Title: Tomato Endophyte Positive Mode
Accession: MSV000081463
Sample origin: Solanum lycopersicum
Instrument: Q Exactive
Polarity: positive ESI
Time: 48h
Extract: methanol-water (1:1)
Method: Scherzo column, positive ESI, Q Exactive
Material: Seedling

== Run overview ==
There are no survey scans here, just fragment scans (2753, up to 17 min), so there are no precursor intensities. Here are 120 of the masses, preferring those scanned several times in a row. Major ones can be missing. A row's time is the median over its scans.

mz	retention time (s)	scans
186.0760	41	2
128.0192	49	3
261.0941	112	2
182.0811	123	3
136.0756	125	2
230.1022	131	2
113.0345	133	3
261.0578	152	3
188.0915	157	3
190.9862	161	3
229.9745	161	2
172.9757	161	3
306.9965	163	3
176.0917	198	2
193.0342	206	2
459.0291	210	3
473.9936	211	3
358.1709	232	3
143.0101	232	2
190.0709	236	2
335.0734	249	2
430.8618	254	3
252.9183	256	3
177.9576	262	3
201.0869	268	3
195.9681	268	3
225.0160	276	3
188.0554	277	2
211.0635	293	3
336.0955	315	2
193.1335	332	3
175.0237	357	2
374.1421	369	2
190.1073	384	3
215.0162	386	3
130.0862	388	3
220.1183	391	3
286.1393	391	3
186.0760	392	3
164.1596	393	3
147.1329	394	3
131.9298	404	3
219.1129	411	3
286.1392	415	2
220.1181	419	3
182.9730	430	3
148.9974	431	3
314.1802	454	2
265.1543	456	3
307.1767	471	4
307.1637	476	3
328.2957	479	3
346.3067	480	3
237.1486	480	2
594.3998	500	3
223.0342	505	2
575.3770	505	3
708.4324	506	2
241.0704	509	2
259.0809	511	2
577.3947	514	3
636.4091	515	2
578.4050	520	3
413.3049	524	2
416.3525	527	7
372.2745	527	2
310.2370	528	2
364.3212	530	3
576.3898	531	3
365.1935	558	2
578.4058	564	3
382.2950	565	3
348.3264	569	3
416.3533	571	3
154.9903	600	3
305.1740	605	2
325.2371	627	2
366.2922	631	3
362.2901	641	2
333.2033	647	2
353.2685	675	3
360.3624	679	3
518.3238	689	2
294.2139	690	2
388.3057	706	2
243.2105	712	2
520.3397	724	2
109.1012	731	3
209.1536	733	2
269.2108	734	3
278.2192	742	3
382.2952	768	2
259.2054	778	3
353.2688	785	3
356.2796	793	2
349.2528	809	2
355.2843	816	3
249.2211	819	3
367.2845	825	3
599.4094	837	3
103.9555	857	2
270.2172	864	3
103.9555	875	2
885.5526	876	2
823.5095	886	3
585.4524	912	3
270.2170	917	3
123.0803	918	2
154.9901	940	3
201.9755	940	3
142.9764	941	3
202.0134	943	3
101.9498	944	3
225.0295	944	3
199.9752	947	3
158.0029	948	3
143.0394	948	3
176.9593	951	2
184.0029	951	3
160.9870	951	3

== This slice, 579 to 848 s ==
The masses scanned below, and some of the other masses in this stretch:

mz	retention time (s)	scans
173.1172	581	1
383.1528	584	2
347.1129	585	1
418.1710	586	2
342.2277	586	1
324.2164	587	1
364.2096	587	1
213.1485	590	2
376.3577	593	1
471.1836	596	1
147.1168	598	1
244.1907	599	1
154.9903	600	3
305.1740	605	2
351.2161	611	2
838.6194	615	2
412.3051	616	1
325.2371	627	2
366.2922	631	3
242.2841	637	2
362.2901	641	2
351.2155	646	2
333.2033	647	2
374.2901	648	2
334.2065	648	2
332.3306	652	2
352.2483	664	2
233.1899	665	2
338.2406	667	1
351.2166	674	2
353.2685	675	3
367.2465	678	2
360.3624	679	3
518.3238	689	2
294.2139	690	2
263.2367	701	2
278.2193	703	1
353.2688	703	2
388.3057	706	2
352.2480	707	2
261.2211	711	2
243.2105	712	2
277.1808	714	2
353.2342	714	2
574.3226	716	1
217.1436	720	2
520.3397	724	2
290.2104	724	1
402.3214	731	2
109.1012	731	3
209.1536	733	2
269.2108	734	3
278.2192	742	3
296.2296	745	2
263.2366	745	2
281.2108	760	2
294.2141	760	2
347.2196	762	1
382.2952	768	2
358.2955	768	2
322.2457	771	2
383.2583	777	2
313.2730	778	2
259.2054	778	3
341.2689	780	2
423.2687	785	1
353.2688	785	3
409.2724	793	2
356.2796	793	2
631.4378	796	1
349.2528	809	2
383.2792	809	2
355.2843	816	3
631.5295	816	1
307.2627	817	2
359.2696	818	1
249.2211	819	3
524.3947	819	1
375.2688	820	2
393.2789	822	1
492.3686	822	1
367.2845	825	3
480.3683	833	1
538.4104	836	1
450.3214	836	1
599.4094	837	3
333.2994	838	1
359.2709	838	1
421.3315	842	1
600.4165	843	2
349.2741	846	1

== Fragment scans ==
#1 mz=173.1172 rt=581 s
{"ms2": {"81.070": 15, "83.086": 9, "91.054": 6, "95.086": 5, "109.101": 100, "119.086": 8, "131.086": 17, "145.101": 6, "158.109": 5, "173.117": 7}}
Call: The ion is C9H17O3+. (p = 1.00).
Peak formulas, by exact mass:
- 173.117 = precursor
- 119.086 = C9H11+ (loss of 3 H2O)
- 109.101 = C8H13+ (loss of CH2O2 + H2O)
- 95.086 = C7H11+ (loss of C2H6O3)
- 91.054 = C7H7+
- 83.086 = C6H11+ (loss of C3H6O3)
- 81.070 = C6H9+ (loss of C3H8O3)

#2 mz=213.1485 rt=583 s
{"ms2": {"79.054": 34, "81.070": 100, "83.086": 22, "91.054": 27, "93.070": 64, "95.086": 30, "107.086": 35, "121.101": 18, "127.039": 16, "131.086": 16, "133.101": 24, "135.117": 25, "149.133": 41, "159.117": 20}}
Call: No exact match. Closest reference: Brassylic acid, O=C(O)CCCCCCCCCCCC(=O)O ([M+H-H2O]+ 227.1642), shifted by -14.0157 (-CH2). That gives C12H21O3+. Treat the relationship as a lead only.
Peak formulas, by exact mass:
- 159.117 = C12H15+ (loss of 3 H2O)
- 149.133 = C11H17+ (loss of CH2O2 + H2O)
- 135.117 = C10H15+ (loss of C2H6O3)
- 133.101 = C10H13+
- 131.086 = C10H11+
- 121.101 = C9H13+ (loss of C3H8O3)
- 107.086 = C8H11+
- 95.086 = C7H11+
- 93.070 = C7H9+
- 91.054 = C7H7+
- 83.086 = C6H11+
- 81.070 = C6H9+
- 79.054 = C6H7+

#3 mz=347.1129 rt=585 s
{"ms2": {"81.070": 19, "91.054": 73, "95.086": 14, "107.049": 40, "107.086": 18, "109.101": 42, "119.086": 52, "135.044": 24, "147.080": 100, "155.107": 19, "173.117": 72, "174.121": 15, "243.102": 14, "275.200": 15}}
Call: Best ion formula, uncertain: C18H19O7+. (p = 0.54).
Peak formulas, by exact mass:
- 243.102 = C15H15O3+
- 147.080 = C10H11O+
- 135.044 = C8H7O2+
- 119.086 = C9H11+
- 109.101 = C8H13+
- 107.086 = C8H11+
- 107.049 = C7H7O+
- 95.086 = C7H11+
- 91.054 = C7H7+
- 81.070 = C6H9+

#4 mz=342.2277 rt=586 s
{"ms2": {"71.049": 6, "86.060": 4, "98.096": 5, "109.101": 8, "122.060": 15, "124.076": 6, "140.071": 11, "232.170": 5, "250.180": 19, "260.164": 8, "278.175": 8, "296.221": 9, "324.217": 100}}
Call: The ion is C18H32NO5+. (p = 0.99).
Peak formulas, by exact mass:
- 324.217 = C18H30NO4+ (loss of H2O)
- 296.221 = C17H30NO3+ (loss of CH2O2)
- 278.175 = C16H24NO3+
- 260.164 = C16H22NO2+
- 250.180 = C15H24NO2+ (loss of C3H8O3)
- 232.170 = C15H22NO+
- 140.071 = C7H10NO2+
- 124.076 = C7H10NO+
- 122.060 = C7H8NO+
- 109.101 = C8H13+
- 98.096 = C6H12N+
- 86.060 = C4H8NO+
- 71.049 = C4H7O+

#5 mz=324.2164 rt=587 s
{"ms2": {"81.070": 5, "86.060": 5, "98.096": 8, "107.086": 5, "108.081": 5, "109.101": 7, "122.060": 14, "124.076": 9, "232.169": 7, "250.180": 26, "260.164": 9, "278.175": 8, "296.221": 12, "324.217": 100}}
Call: Best ion formula, uncertain: C18H30NO4+. (p = 0.74).
Peak formulas, by exact mass:
- 324.217 = precursor
- 296.221 = C17H30NO3+ (loss of CO)
- 278.175 = C16H24NO3+ (loss of C2H6O)
- 260.164 = C16H22NO2+
- 250.180 = C15H24NO2+ (loss of C3H6O2)
- 232.169 = C15H22NO+ (loss of C3H8O3)
- 124.076 = C7H10NO+
- 122.060 = C7H8NO+
- 109.101 = C8H13+
- 108.081 = C7H10N+
- 107.086 = C8H11+
- 98.096 = C6H12N+
- 86.060 = C4H8NO+
- 81.070 = C6H9+

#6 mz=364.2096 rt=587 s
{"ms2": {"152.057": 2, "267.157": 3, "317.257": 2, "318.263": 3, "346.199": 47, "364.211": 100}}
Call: The ion is C18H31NNaO5+. Another ion of the same compound would help confirm this. (p = 0.97).
Peak formulas, by exact mass:
- 364.211 = precursor
- 346.199 = C18H29NNaO4+ (loss of H2O)
- 267.157 = C13H24NaO4+ (loss of C5H7NO)

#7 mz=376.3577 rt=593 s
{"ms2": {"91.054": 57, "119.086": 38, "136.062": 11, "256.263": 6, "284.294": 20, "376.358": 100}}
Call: The ion is C25H46NO+. (p = 0.92). Class: Benzene and substituted derivatives.
Peak formulas, by exact mass:
- 376.358 = precursor
- 284.294 = C18H38NO+ (loss of C7H8)
- 256.263 = C16H34NO+
- 119.086 = C9H11+
- 91.054 = C7H7+

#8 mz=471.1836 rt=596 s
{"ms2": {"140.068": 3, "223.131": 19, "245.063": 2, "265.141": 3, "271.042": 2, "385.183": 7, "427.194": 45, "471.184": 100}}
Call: Ion C20H32NaO11+, likely [M+Na]+ of C20H32O11; structure open. (p = 0.98).
Peak formulas, by exact mass:
- 471.184 = precursor
- 427.194 = C19H32NaO9+ (loss of CO2)
- 385.183 = C17H30NaO8+ (loss of C3H2O3)
- 271.042 = C9H12NaO8+
- 265.141 = C13H22NaO4+
- 245.063 = C8H14NaO7+
- 223.131 = C11H20NaO3+

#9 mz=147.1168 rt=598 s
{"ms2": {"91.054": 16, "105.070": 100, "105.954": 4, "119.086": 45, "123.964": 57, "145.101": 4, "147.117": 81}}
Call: The ion is C11H15+. (p = 1.00).
Peak formulas, by exact mass:
- 147.117 = precursor
- 119.086 = C9H11+ (loss of C2H4)
- 105.070 = C8H9+ (loss of C3H6)
- 91.054 = C7H7+ (loss of C4H8)

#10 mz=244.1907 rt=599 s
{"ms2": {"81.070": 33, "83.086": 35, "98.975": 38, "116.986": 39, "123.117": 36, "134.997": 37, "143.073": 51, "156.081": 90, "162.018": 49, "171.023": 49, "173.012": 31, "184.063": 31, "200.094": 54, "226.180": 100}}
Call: The ion is C13H26NO3+. A better scan would help confirm this. Some main peaks are unassigned, so the spectrum may be mixed.

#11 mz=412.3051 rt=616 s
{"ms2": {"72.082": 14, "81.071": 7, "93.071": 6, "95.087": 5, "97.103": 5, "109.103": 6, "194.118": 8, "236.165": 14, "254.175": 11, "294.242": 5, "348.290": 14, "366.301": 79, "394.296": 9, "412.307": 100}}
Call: Ion C23H42NO5+, likely [M+H]+ of C23H41NO5; structure open. (p = 0.81).
Peak formulas, by exact mass:
- 412.307 = precursor
- 394.296 = C23H40NO4+ (loss of H2O)
- 366.301 = C22H40NO3+ (loss of CH2O2)
- 348.290 = C22H38NO2+ (loss of CH2O2 + H2O)
- 294.242 = C18H32NO2+
- 254.175 = C14H24NO3+
- 236.165 = C14H22NO2+
- 194.118 = C11H16NO2+

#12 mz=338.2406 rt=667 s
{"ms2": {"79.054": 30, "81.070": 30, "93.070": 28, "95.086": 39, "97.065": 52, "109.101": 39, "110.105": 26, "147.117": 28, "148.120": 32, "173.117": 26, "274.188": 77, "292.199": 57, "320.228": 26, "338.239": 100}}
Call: The ion is C20H33O4+. What was isolated is the M+1 isotope of that ion. (p = 0.98)

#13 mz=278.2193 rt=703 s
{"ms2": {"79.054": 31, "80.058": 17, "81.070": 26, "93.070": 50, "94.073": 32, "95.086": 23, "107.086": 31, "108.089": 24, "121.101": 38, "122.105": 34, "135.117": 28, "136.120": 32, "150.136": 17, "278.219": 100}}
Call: The ion is C18H29O2+. (p = 0.98) Class: Fatty Acyls. What was isolated is the M+1 isotope of that ion.

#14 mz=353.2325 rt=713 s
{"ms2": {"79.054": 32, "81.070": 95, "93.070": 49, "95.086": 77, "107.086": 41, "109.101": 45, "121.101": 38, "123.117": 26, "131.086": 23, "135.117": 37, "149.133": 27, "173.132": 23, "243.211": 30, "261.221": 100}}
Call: Best ion formula, uncertain: C20H33O5+. (p = 0.64).
Peak formulas, by exact mass:
- 261.221 = C18H29O+ (loss of C2H4O4)
- 243.211 = C18H27+
- 173.132 = C13H17+
- 149.133 = C11H17+
- 135.117 = C10H15+
- 131.086 = C10H11+
- 123.117 = C9H15+
- 121.101 = C9H13+
- 109.101 = C8H13+
- 107.086 = C8H11+
- 95.086 = C7H11+
- 93.070 = C7H9+
- 81.070 = C6H9+
- 79.054 = C6H7+

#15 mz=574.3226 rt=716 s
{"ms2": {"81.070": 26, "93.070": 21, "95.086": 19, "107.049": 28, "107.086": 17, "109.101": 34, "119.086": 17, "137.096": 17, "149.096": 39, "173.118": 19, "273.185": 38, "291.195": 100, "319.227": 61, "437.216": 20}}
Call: Ion C28H48NO11+, likely [M+NH4]+ of C28H44O11; structure open. (p = 0.80).
Peak formulas, by exact mass:
- 319.227 = C20H31O3+
- 291.195 = C18H27O3+
- 273.185 = C18H25O2+
- 173.118 = C9H17O3+
- 149.096 = C10H13O+
- 137.096 = C9H13O+
- 119.086 = C9H11+
- 109.101 = C8H13+
- 107.086 = C8H11+
- 107.049 = C7H7O+
- 95.086 = C7H11+
- 93.070 = C7H9+
- 81.070 = C6H9+

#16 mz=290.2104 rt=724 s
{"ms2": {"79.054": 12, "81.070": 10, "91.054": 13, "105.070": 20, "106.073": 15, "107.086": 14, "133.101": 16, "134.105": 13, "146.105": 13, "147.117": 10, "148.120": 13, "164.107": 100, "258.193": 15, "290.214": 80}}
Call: Tentative formulas, best first: C18H28NO2+ 0.69. The first would be C18H27NO2 as [M+H]+. Under C18H28NO2+: fragments: 164.107 C10H14NO+, 147.117 C11H15+, 133.101 C10H13+, 107.086 C8H11+, 105.070 C8H9+, 91.054 C7H7+, 81.070 C6H9+, 79.054 C6H7+. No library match.

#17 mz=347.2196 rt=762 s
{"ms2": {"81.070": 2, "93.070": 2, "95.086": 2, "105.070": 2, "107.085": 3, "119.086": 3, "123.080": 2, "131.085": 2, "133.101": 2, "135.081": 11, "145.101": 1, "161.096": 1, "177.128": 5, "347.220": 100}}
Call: Ion C19H32NaO4+, likely [M+Na]+ of C19H32O4; structure open. Another ion of the same compound would help confirm this. (p = 0.77).
Peak formulas, by exact mass:
- 347.220 = precursor
- 177.128 = C12H17O+
- 161.096 = C11H13O+
- 145.101 = C11H13+
- 135.081 = C9H11O+
- 133.101 = C10H13+
- 131.085 = C10H11+
- 123.080 = C8H11O+
- 119.086 = C9H11+
- 107.085 = C8H11+
- 105.070 = C8H9+
- 95.086 = C7H11+
- 93.070 = C7H9+
- 81.070 = C6H9+

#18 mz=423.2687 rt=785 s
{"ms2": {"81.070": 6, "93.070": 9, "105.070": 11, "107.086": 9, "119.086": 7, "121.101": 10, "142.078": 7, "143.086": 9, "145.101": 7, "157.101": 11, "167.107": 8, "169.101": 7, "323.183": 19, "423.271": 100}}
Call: Small ions: 169.101 C13H13+, 157.101 C12H13+, 145.101 C11H13+, 143.086 C11H11+, 121.101 C9H13+, 119.086 C9H11+, 107.086 C8H11+, 105.070 C8H9+, 93.070 C7H9+, 81.070 C6H9+. Tentative formulas, best first: C19H39N2O8+ 0.09. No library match.

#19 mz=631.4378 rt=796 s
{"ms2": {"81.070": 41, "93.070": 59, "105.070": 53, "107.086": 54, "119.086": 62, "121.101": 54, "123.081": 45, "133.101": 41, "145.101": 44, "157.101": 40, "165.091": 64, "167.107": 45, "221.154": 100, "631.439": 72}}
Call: Small ions: 157.101 C12H13+, 145.101 C11H13+, 133.101 C10H13+, 123.081 C8H11O+, 121.101 C9H13+, 119.086 C9H11+, 107.086 C8H11+, 105.070 C8H9+, 93.070 C7H9+, 81.070 C6H9+. Tentative formulas, best first: C41H59O5+ 0.10. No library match. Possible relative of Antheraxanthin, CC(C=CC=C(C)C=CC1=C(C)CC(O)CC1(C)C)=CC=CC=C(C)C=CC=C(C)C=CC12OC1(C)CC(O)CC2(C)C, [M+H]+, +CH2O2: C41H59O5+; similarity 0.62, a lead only.

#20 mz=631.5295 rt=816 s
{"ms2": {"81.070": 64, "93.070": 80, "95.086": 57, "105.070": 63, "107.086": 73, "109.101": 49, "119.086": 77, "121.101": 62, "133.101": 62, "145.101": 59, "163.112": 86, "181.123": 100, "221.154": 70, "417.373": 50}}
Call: Best ion formula, uncertain: C40H71O5+. (p = 0.69).
Candidates for C40H70O5 [M+H]+, with the chance of each:
- CC(C=CCC(C)CCCCC(C)CCCC(C=CC12OC1(C)CC(O)CC2(C)C)CO)C=CC1C(C)(C)CC(O)CC1(C)O: 0.40
- something else: 0.60
Peak formulas, by exact mass:
- 417.373 = C28H49O2+
- 221.154 = C14H21O2+
- 181.123 = C11H17O2+
- 163.112 = C11H15O+
- 145.101 = C11H13+
- 133.101 = C10H13+
- 121.101 = C9H13+
- 119.086 = C9H11+
- 109.101 = C8H13+
- 107.086 = C8H11+
- 105.070 = C8H9+
- 95.086 = C7H11+
- 93.070 = C7H9+
- 81.070 = C6H9+

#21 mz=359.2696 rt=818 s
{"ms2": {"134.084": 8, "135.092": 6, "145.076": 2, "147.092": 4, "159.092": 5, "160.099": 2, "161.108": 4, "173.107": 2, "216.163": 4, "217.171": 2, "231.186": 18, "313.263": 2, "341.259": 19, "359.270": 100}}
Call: Formula C22H34N2O2 ([M+H]+), rings plus double bonds: 7. No structure assigned.
Peak formulas, by exact mass:
- 359.270 = precursor
- 341.259 = C22H33N2O+ (loss of H2O)
- 313.263 = C21H33N2+ (loss of CH2O2)
- 231.186 = C15H23N2+
- 217.171 = C14H21N2+
- 216.163 = C14H20N2+•
- 173.107 = C11H13N2+
- 161.108 = C10H13N2+
- 160.099 = C10H12N2+•
- 159.092 = C10H11N2+
- 147.092 = C9H11N2+
- 145.076 = C9H9N2+
- 135.092 = C8H11N2+
- 134.084 = C8H10N2+•

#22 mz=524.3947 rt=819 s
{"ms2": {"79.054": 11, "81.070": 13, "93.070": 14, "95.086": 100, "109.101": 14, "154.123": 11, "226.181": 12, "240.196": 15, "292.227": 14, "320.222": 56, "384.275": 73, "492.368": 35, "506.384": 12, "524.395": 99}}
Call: The ion is C30H54NO6+. (p = 0.93).
Peak formulas, by exact mass:
- 524.395 = precursor
- 506.384 = C30H52NO5+ (loss of H2O)
- 492.368 = C29H50NO5+ (loss of CH4O)
- 384.275 = C21H38NO5+
- 320.222 = C19H30NO3+
- 292.227 = C18H30NO2+
- 240.196 = C14H26NO2+
- 226.181 = C13H24NO2+
- 154.123 = C9H16NO+
- 109.101 = C8H13+
- 95.086 = C7H11+
- 93.070 = C7H9+
- 81.070 = C6H9+
- 79.054 = C6H7+

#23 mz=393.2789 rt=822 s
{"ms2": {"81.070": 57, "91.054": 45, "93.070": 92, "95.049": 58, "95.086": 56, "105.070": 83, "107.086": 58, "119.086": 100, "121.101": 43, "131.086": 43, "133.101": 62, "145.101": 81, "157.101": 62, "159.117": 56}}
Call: Ion C27H37O2+, likely [M+H]+ of C27H36O2; structure open. (p = 0.75). Class: Prenol lipids.
Candidates for C27H36O2 [M+H]+, with the chance of each:
- 3-hydroxy-10'-apo-alpha-carotenal, CC(C=CC=O)=CC=CC=C(C)C=CC=C(C)C=CC1C(C)=CC(O)CC1(C)C: 0.37
- something else: 0.63
Peak formulas, by exact mass:
- 159.117 = C12H15+
- 157.101 = C12H13+
- 145.101 = C11H13+
- 133.101 = C10H13+
- 131.086 = C10H11+
- 121.101 = C9H13+
- 119.086 = C9H11+
- 107.086 = C8H11+
- 105.070 = C8H9+
- 95.086 = C7H11+
- 95.049 = C6H7O+
- 93.070 = C7H9+
- 91.054 = C7H7+
- 81.070 = C6H9+

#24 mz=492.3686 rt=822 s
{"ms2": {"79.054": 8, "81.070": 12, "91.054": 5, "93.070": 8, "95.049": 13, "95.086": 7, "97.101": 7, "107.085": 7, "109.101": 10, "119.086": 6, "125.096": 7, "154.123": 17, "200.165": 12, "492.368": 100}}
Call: Best ion formula, uncertain: C29H50NO5+. (p = 0.74).
Peak formulas, by exact mass:
- 492.368 = precursor
- 200.165 = C11H22NO2+
- 154.123 = C9H16NO+
- 125.096 = C8H13O+
- 119.086 = C9H11+
- 109.101 = C8H13+
- 107.085 = C8H11+
- 97.101 = C7H13+
- 95.086 = C7H11+
- 95.049 = C6H7O+
- 93.070 = C7H9+
- 91.054 = C7H7+
- 81.070 = C6H9+
- 79.054 = C6H7+

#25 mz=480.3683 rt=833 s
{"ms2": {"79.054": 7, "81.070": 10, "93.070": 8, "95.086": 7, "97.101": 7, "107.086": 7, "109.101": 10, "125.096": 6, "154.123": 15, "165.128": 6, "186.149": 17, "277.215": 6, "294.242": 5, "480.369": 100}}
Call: Formula C28H49NO5 ([M+H]+), rings plus double bonds: 5. No structure assigned.
Peak formulas, by exact mass:
- 480.369 = precursor
- 294.242 = C18H32NO2+
- 277.215 = C18H29O2+
- 186.149 = C10H20NO2+
- 165.128 = C11H17O+
- 154.123 = C9H16NO+
- 125.096 = C8H13O+
- 109.101 = C8H13+
- 107.086 = C8H11+
- 97.101 = C7H13+
- 95.086 = C7H11+
- 93.070 = C7H9+
- 81.070 = C6H9+
- 79.054 = C6H7+

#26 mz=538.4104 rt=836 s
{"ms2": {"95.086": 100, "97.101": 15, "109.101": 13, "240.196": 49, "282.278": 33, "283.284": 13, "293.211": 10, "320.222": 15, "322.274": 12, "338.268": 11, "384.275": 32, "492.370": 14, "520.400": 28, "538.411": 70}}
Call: The ion is C31H56NO6+. (p = 0.96).
Peak formulas, by exact mass:
- 538.411 = precursor
- 520.400 = C31H54NO5+ (loss of H2O)
- 492.370 = C29H50NO5+ (loss of C2H6O)
- 384.275 = C21H38NO5+
- 338.268 = C20H36NO3+
- 322.274 = C20H36NO2+
- 320.222 = C19H30NO3+
- 293.211 = C18H29O3+
- 240.196 = C14H26NO2+
- 109.101 = C8H13+
- 97.101 = C7H13+
- 95.086 = C7H11+

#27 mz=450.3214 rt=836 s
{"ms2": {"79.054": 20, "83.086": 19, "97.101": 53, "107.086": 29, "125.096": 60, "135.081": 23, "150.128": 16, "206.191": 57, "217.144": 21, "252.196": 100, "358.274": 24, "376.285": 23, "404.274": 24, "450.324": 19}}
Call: The ion is C26H44NO5+. (p = 1.00).
Peak formulas, by exact mass:
- 450.324 = precursor
- 376.285 = C23H38NO3+ (loss of C3H6O2)
- 358.274 = C23H36NO2+ (loss of C3H8O3)
- 252.196 = C15H26NO2+
- 217.144 = C11H21O4+
- 206.191 = C14H24N+
- 150.128 = C10H16N+
- 135.081 = C9H11O+
- 125.096 = C8H13O+
- 107.086 = C8H11+
- 97.101 = C7H13+
- 83.086 = C6H11+
- 79.054 = C6H7+

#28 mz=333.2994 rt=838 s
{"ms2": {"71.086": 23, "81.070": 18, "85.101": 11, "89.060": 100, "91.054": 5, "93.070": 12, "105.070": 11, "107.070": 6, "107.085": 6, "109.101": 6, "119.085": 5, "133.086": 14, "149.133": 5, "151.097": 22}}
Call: Ion C19H41O4+, likely [M+H]+ of C19H40O4; structure open. (p = 0.95). Class: Organooxygen compounds.
Candidates for C19H40O4 [M+H]+, with the chance of each:
- 2-[2-(2-tridecoxyethoxy)ethoxy]ethanol, CCCCCCCCCCCCCOCCOCCOCCO: 0.51
- something else: 0.49
Peak formulas, by exact mass:
- 151.097 = C6H15O4+
- 149.133 = C11H17+
- 119.085 = C9H11+
- 109.101 = C8H13+
- 107.085 = C8H11+
- 107.070 = C4H11O3+
- 105.070 = C8H9+
- 93.070 = C7H9+
- 91.054 = C7H7+
- 85.101 = C6H13+
- 81.070 = C6H9+
- 71.086 = C5H11+

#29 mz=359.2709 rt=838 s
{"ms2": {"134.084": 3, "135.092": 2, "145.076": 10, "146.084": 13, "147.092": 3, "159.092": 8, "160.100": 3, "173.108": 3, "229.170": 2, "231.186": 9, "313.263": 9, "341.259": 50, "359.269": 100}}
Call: Small ions: 173.108 C11H13N2+, 159.092 C10H11N2+, 147.092 C9H11N2+, 145.076 C9H9N2+. Commonly read as 159.092 (tryptophan immonium), though other structures fit. Tentative formulas, best first: C20H40O3P+ 0.14. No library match.

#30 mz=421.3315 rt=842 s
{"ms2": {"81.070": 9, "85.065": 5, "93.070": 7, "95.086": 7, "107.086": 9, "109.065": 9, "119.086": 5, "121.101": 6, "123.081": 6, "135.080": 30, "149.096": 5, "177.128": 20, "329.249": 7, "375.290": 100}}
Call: Best ion formula, uncertain: C26H45O4+. Another ion of the same compound would help confirm this. (p = 0.57).
Peak formulas, by exact mass:
- 375.290 = C24H39O3+ (loss of C2H6O)
- 177.128 = C12H17O+
- 149.096 = C10H13O+
- 135.080 = C9H11O+
- 123.081 = C8H11O+
- 121.101 = C9H13+
- 119.086 = C9H11+
- 109.065 = C7H9O+
- 107.086 = C8H11+
- 95.086 = C7H11+
- 93.070 = C7H9+
- 85.065 = C5H9O+
- 81.070 = C6H9+

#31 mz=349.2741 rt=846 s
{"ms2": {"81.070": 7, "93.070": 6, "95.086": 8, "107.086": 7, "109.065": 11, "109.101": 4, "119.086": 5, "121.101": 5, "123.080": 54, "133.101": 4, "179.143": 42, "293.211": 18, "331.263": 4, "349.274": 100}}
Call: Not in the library, but it fragments like FA 18:3 ethyl ester offset by +42.0106 = +C2H2O. Likely C22H36O3, observed as [M+H]+. The formula is firmer than the structure.
Peak formulas, by exact mass:
- 349.274 = precursor
- 179.143 = C12H19O+
- 133.101 = C10H13+
- 123.080 = C8H11O+
- 121.101 = C9H13+
- 119.086 = C9H11+
- 109.101 = C8H13+
- 109.065 = C7H9O+
- 107.086 = C8H11+
- 95.086 = C7H11+
- 93.070 = C7H9+
- 81.070 = C6H9+

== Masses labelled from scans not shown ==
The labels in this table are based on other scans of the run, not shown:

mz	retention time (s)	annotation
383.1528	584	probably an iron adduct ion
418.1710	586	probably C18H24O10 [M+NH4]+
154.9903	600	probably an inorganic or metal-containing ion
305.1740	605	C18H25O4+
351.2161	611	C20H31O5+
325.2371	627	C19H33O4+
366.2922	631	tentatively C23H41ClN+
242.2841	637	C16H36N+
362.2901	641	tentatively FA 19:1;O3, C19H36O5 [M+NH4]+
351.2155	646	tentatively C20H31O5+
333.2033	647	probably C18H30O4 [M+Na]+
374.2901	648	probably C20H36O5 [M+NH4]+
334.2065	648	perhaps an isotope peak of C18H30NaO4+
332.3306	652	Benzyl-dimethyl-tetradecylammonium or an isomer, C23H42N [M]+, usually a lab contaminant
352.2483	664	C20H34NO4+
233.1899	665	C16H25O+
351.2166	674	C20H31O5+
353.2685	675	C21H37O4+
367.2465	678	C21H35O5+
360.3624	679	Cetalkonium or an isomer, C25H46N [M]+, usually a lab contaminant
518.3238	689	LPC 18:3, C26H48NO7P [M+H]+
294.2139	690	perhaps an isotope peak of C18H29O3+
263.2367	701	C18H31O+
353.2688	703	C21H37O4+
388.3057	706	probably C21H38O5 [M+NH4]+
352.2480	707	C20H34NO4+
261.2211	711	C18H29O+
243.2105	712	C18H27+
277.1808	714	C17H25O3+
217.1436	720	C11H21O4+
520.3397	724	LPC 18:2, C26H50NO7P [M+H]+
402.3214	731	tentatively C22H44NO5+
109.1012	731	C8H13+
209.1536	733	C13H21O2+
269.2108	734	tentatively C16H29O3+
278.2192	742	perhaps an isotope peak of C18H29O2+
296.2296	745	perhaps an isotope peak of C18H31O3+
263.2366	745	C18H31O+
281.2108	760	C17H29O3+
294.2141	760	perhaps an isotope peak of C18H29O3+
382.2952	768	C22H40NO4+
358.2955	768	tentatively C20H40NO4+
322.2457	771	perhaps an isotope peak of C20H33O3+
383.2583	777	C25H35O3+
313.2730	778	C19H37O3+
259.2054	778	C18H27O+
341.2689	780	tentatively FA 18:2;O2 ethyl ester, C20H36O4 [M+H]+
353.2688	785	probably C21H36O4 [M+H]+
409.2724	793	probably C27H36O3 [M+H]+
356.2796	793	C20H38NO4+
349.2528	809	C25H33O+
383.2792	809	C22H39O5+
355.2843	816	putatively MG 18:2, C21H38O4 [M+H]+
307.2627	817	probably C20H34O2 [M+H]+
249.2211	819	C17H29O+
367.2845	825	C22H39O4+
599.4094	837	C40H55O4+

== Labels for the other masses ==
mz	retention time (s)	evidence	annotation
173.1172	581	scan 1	C9H17O3+
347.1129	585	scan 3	tentatively C18H19O7+
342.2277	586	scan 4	C18H32NO5+
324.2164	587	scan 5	tentatively C18H30NO4+
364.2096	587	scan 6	probably C18H31NNaO5+
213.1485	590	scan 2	C12H21O3+
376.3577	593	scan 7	C25H46NO+
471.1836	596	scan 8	probably C20H32O11 [M+Na]+
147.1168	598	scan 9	C11H15+
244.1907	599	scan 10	probably C13H26NO3+ (the spectrum may be mixed)
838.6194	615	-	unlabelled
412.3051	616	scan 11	probably C23H41NO5 [M+H]+
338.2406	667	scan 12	perhaps an isotope peak of C20H33O4+
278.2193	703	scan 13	perhaps an isotope peak of C18H29O2+
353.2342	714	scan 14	tentatively C20H33O5+
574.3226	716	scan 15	probably C28H44O11 [M+NH4]+
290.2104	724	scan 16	unlabelled
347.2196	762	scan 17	probably C19H32O4 [M+Na]+
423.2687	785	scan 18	unlabelled
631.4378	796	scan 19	unlabelled
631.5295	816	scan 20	tentatively C40H71O5+
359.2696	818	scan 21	probably C22H34N2O2 [M+H]+
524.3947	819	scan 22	C30H54NO6+
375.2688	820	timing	probably [M+H-H2O]+ of the molecule that gives 393.2789 (C27H36O2)
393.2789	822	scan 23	probably C27H36O2 [M+H]+
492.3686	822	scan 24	tentatively C29H50NO5+
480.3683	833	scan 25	probably C28H49NO5 [M+H]+
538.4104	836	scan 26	C31H56NO6+
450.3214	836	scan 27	C26H44NO5+
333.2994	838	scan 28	probably C19H40O4 [M+H]+
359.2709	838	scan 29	unlabelled
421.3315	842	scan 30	tentatively C26H45O4+
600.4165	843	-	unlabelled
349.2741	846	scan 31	probably C22H36O3 [M+H]+

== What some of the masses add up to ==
- At 822 s, 2 masses probably come from one molecule, C27H36O2: 393.2789 [M+H]+ and 375.2688 [M+H-H2O]+.